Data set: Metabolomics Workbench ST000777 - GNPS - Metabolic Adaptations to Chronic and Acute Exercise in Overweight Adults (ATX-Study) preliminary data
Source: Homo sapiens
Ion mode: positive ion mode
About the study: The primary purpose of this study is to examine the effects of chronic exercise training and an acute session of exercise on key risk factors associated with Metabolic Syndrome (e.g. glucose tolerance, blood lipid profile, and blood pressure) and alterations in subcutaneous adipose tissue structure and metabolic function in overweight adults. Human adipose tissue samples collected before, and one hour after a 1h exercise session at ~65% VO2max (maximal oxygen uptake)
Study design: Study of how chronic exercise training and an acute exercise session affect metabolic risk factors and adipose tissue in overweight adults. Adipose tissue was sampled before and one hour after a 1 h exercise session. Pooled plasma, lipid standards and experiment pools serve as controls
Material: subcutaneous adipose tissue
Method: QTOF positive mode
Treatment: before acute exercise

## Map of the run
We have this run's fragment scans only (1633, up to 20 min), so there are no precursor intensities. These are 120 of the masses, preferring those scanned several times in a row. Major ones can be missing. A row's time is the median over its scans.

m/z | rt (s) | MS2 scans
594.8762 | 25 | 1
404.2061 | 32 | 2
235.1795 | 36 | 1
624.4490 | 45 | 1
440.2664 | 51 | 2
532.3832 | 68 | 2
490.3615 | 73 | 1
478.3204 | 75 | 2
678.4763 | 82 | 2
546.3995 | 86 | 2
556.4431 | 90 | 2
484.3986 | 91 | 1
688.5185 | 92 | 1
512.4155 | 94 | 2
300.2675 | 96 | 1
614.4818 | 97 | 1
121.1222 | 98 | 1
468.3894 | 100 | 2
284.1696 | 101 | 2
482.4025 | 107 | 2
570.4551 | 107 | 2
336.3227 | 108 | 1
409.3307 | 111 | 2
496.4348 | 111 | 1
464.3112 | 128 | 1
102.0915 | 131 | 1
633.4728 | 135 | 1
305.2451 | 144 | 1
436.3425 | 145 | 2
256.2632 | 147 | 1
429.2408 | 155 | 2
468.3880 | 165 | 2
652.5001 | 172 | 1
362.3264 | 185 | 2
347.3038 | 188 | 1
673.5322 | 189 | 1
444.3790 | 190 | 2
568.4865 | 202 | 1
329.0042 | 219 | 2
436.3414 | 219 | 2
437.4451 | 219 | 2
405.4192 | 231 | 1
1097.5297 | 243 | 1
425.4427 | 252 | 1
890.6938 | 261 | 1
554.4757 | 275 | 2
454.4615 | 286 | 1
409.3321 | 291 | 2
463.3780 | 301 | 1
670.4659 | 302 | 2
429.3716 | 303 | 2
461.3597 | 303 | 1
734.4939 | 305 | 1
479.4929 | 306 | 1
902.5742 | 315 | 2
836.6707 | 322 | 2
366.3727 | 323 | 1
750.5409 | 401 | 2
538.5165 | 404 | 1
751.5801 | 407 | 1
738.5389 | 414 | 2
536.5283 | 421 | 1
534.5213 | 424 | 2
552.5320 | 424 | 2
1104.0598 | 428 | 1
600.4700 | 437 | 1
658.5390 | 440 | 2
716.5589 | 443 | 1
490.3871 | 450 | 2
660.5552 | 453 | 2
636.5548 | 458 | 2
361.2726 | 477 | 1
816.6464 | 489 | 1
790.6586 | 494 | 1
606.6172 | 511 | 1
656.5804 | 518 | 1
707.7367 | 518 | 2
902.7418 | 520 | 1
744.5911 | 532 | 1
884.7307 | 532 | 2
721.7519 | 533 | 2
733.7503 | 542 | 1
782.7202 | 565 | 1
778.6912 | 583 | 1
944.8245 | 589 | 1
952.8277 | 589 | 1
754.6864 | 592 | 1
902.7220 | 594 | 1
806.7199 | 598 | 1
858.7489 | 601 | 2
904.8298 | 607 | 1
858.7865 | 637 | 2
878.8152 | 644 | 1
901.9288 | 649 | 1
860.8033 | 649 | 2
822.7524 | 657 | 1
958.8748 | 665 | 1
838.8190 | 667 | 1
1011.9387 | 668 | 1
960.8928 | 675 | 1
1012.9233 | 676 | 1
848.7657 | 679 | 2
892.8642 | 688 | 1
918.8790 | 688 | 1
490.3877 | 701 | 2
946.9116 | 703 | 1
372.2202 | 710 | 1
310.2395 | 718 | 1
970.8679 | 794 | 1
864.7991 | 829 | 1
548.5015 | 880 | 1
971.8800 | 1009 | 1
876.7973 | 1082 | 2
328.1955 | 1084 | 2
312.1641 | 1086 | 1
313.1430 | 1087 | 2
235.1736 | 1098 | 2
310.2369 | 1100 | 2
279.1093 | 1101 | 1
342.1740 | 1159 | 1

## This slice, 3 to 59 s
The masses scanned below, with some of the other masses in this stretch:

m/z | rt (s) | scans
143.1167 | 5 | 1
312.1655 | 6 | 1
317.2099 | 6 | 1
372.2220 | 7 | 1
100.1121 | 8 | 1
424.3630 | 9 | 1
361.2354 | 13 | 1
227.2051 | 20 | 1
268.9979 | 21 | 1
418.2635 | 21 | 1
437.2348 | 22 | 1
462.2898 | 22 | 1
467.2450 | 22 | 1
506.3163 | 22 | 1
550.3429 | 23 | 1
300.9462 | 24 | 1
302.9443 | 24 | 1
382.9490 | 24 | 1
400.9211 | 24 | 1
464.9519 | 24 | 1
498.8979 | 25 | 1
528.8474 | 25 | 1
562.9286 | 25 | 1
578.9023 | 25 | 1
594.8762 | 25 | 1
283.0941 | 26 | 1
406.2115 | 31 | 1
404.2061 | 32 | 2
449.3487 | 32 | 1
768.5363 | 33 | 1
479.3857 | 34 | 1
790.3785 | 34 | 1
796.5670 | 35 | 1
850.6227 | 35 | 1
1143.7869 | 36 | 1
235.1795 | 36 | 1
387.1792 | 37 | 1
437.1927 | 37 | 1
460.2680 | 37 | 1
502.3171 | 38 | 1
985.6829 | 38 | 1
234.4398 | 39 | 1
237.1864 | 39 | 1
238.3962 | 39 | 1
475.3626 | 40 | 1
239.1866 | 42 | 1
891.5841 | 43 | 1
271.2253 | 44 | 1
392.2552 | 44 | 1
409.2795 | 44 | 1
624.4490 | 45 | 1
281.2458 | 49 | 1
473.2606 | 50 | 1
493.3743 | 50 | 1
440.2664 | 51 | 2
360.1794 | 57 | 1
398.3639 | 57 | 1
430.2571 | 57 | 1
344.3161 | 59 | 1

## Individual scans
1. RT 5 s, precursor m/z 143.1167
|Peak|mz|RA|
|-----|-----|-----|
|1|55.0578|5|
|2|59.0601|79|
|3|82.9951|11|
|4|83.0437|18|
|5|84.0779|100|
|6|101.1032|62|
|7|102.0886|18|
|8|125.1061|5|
Ion formula probably C7H15N2O+. The call may need more than this one scan.

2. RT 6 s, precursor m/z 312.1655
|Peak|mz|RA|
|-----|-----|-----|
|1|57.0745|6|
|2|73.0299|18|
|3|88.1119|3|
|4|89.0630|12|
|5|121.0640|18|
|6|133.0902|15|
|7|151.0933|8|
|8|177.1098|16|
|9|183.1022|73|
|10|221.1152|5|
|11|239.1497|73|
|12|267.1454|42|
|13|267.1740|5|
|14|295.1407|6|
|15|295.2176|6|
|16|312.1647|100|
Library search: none. Candidate ion formulas, none certain: C12H26NO8+, score 0.11. Losses from the precursor: CH3NO to 267.1454.

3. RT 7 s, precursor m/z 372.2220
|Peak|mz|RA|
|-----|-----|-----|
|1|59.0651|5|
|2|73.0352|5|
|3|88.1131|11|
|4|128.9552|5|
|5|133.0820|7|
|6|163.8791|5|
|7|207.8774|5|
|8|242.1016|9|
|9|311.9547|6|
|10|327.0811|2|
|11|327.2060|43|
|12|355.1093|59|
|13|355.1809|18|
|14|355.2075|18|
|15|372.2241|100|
Ion formula probably C15H34NO9+. This scan alone may not settle the call.

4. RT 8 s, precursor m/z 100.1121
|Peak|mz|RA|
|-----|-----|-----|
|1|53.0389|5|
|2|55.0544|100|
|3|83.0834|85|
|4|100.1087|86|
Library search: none. Formula: undetermined. Losses from the precursor: C2H7N to 55.0544. Low-mass fragments fit 55.0544 C4H7+.

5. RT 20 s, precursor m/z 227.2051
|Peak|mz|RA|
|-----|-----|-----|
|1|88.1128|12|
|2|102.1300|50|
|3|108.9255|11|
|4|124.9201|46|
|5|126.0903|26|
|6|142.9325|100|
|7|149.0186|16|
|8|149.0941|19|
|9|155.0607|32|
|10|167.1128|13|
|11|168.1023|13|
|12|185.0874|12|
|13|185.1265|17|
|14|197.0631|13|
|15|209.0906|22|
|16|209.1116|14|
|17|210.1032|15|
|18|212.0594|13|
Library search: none. Formula: undetermined.

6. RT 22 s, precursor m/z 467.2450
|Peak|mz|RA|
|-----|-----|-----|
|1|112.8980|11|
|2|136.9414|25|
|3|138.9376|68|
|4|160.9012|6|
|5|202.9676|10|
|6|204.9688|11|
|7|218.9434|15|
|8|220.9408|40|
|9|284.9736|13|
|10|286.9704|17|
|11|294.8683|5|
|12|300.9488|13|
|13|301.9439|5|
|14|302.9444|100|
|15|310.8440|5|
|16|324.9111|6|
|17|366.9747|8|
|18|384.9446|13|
Ion formula probably C19H40NaO11+. Another ion of the same compound would help confirm this. Some main peaks are unassigned, so the spectrum may be mixed.

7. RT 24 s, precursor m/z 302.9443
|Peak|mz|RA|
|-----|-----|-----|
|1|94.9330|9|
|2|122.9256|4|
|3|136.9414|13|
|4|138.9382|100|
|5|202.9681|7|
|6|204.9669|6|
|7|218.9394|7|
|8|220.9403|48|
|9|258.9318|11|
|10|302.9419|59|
Likely inorganic or metal-containing ion.

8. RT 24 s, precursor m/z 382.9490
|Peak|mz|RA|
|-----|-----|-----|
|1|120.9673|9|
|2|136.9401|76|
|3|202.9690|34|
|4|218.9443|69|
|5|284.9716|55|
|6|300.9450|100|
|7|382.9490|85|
Likely inorganic or metal-containing ion.

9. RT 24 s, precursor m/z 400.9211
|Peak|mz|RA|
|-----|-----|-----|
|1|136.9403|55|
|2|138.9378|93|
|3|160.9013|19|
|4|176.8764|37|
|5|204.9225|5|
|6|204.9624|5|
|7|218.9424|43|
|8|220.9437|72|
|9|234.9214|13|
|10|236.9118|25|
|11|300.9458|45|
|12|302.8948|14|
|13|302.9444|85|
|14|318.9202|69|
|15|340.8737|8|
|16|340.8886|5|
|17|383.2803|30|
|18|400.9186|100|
Likely inorganic or metal-containing ion.

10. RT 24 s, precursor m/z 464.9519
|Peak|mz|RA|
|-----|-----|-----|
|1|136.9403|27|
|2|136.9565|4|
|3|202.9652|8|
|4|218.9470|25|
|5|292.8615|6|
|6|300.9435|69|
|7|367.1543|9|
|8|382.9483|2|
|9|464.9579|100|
Likely inorganic or metal-containing ion.

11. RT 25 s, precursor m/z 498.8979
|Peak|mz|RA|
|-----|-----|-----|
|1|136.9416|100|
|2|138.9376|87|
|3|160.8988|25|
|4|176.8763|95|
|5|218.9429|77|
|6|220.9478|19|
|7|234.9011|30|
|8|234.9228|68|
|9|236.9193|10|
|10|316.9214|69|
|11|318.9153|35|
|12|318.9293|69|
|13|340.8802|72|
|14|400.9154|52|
Likely salt cluster ion.

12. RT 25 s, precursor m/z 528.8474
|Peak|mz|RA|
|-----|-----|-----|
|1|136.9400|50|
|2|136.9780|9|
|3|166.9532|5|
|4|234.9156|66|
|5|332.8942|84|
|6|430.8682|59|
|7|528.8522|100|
Likely inorganic or metal-containing ion.

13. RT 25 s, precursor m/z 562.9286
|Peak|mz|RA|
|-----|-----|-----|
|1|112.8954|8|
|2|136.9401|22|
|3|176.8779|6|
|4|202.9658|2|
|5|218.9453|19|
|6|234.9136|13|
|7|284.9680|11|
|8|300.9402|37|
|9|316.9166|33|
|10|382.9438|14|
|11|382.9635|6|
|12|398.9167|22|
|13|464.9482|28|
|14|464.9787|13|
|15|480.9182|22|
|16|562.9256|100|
Likely inorganic or metal-containing ion.

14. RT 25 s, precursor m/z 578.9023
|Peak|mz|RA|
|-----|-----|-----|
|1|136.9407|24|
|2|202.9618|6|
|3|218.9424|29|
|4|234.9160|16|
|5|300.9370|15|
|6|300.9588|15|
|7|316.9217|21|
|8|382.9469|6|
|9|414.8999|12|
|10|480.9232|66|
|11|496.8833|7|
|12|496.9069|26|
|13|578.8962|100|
Likely inorganic or metal-containing ion.

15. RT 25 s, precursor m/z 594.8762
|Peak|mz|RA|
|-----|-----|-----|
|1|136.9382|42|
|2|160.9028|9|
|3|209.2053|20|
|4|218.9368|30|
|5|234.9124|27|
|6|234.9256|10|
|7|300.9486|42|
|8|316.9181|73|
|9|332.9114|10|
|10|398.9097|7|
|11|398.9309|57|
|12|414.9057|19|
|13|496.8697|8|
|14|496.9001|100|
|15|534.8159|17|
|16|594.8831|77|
Likely inorganic or metal-containing ion.

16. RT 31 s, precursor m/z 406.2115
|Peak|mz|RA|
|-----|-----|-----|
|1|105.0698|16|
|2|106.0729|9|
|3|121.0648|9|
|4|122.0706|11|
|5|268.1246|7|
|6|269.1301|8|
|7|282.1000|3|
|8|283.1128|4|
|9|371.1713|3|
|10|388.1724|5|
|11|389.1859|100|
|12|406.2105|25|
Ion formula probably C22H30NO6+. What was isolated is the M+2 isotope of that ion.

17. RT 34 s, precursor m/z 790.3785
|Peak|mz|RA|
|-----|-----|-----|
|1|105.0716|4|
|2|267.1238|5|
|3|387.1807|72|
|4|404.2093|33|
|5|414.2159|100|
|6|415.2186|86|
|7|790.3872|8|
Ion formula probably C44H56NO12+. Another ion of the same compound would help confirm this.
Fragment ions:
  m/z 267.1238 C14H19O5+
  m/z 387.1807 C22H27O6+
  m/z 404.2093 C22H30NO6+
  m/z 415.2186 C17H35O11+
  m/z 790.3872 C44H56NO12+ precursor

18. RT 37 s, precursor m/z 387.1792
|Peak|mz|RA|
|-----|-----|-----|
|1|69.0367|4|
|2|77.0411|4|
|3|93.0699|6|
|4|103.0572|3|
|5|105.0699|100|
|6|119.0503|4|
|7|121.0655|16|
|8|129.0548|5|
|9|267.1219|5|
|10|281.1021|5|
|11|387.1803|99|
Likely formula C22H26O6 ([M+H]+, ion C22H27O6+).
Ranked candidates for C22H26O6 [M+H]+:
  0.51 Cc1ccc(C2OC3COC(c4ccc(C)cc4)OC3C(C(O)CO)O2)cc1
  0.05 Cc1ccc(C2OCC(C3OC(c4ccc(C)cc4)OC3C(O)CO)O2)cc1
  0.04 Cc1ccc(C2OCC(C(O)C(O)C3COC(c4ccc(C)cc4)O3)O2)cc1
  0.40 not listed
Fragment ions:
  m/z 93.0699 C7H9+
  m/z 105.0699 C8H9+
  m/z 121.0655 C8H9O+
  m/z 129.0548 C6H9O3+
  m/z 267.1219 C14H19O5+
  m/z 281.1021 C14H17O6+
  m/z 387.1803 C22H27O6+ precursor

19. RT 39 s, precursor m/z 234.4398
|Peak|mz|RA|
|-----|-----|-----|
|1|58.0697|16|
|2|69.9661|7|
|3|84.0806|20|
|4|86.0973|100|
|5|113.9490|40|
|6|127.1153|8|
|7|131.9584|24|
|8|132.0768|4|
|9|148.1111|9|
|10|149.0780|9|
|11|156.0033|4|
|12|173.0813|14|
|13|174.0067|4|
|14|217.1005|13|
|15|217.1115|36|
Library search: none. Formula: undetermined.

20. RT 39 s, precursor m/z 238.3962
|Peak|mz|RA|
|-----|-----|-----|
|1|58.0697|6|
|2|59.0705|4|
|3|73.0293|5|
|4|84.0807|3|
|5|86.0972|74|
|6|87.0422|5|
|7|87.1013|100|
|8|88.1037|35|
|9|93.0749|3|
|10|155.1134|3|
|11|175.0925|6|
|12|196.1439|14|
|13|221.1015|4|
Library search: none. Formula: undetermined.

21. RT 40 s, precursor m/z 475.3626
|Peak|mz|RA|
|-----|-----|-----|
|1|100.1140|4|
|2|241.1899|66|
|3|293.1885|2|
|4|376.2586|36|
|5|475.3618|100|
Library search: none. Candidate ion formulas, none certain: C27H47N4O3+, score 0.12.

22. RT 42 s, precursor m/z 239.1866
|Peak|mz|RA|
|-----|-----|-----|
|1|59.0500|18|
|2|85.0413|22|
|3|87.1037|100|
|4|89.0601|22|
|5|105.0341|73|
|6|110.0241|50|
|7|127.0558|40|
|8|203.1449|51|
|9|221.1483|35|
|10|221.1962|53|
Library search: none. Formula: undetermined.

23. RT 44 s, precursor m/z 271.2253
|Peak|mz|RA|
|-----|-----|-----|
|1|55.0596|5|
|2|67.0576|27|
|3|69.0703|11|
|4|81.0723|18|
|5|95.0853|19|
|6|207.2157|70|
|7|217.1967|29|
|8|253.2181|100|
Composition C16H31O3+; not identified further. This scan alone may not settle the call.

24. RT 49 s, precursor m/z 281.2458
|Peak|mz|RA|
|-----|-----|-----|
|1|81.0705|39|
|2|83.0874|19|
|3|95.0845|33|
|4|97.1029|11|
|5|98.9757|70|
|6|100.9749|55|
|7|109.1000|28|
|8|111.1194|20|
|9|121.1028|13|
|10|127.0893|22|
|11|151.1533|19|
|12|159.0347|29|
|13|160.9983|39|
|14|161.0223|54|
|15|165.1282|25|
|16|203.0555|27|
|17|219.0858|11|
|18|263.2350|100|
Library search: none. Formula: undetermined. Low-mass fragments fit 81.0705 C6H9+.

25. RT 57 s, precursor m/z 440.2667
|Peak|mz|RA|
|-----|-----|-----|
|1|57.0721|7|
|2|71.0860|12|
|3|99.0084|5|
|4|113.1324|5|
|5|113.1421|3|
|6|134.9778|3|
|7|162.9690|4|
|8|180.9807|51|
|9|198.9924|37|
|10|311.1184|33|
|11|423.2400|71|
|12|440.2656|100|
Likely Docusate, CCCCC(CC)COC(=O)CC(C(=O)OCC(CC)CCCC)S(=O)(=O)O (C20H38O7S, [M+NH4]+). Likely class: Fatty Acyls.
Ranked candidates for C20H38O7S [M+NH4]+:
  0.77 Docusate, CCCCC(CC)COC(=O)CC(C(=O)OCC(CC)CCCC)S(=O)(=O)O
  0.04 1,4-dioctoxy-1,4-dioxobutane-2-sulfonic acid, CCCCCCCCOC(=O)CC(C(=O)OCCCCCCCC)S(=O)(=O)O
  0.19 not listed
Fragment ions:
  m/z 71.0860 C5H11+
  m/z 99.0084 C4H3O3+
  m/z 113.1324 C8H17+ (*CC(CC)CCCC)
  m/z 162.9690 C4H3O5S+
  m/z 180.9807 C4H5O6S+
  m/z 423.2400 C20H39O7S+
  m/z 440.2656 C20H42NO7S+ precursor

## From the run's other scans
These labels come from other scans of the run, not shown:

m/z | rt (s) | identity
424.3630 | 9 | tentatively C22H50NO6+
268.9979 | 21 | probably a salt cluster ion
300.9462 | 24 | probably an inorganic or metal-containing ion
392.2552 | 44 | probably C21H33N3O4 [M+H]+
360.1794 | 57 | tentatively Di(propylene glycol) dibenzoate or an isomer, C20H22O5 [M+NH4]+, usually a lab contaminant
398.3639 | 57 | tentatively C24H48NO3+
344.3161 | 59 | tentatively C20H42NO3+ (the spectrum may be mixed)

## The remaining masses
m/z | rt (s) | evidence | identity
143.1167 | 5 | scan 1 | tentatively C7H15N2O+
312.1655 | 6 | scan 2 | unknown
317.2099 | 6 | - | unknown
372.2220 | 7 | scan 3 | tentatively C15H34NO9+
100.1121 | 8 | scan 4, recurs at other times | unknown (perhaps background, or a peak's tail)
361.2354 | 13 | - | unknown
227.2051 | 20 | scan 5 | unknown
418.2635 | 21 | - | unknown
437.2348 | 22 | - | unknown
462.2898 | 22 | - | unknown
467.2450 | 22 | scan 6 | tentatively C19H40NaO11+ (the spectrum may be mixed)
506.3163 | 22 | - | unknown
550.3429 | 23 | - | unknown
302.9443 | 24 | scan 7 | probably an inorganic or metal-containing ion
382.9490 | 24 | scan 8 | probably an inorganic or metal-containing ion
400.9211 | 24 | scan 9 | probably an inorganic or metal-containing ion
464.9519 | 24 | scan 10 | probably an inorganic or metal-containing ion
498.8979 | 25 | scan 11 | probably a salt cluster ion
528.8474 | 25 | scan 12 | probably an inorganic or metal-containing ion
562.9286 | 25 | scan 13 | probably an inorganic or metal-containing ion
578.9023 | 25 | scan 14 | probably an inorganic or metal-containing ion
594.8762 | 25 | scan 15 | probably an inorganic or metal-containing ion
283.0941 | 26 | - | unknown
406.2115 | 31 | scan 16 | perhaps an isotope peak of C22H30NO6+
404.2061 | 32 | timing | probably [M+NH4]+ of the molecule that gives 387.1792 (C22H26O6)
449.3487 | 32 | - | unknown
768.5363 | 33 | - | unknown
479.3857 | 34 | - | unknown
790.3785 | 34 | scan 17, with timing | probably [2M+NH4]+ of the molecule that gives 387.1792 (C22H26O6)
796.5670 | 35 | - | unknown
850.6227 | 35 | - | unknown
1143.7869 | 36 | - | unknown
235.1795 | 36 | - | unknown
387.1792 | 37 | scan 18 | probably C22H26O6 [M+H]+
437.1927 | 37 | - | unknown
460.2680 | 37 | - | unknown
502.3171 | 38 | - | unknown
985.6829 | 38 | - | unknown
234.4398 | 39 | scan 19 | unknown
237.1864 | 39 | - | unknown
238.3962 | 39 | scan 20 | unknown
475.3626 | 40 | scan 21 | unknown
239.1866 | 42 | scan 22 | unknown
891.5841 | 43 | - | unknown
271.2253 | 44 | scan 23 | probably C16H31O3+
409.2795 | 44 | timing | probably [M+NH4]+ of the molecule that gives 392.2552 (C21H33N3O4)
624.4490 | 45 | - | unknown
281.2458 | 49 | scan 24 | unknown
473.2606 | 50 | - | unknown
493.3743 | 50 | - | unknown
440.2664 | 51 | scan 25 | likely Docusate, C20H38O7S [M+NH4]+, usually a lab contaminant
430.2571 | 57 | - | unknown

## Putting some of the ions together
- At 37 s, 3 masses probably come from one molecule, C22H26O6: 387.1792 [M+H]+, 404.2061 [M+NH4]+ and 790.3785 [2M+NH4]+.
- At 44 s, 2 masses probably come from one molecule, C21H33N3O4: 392.2552 [M+H]+ and 409.2795 [M+NH4]+.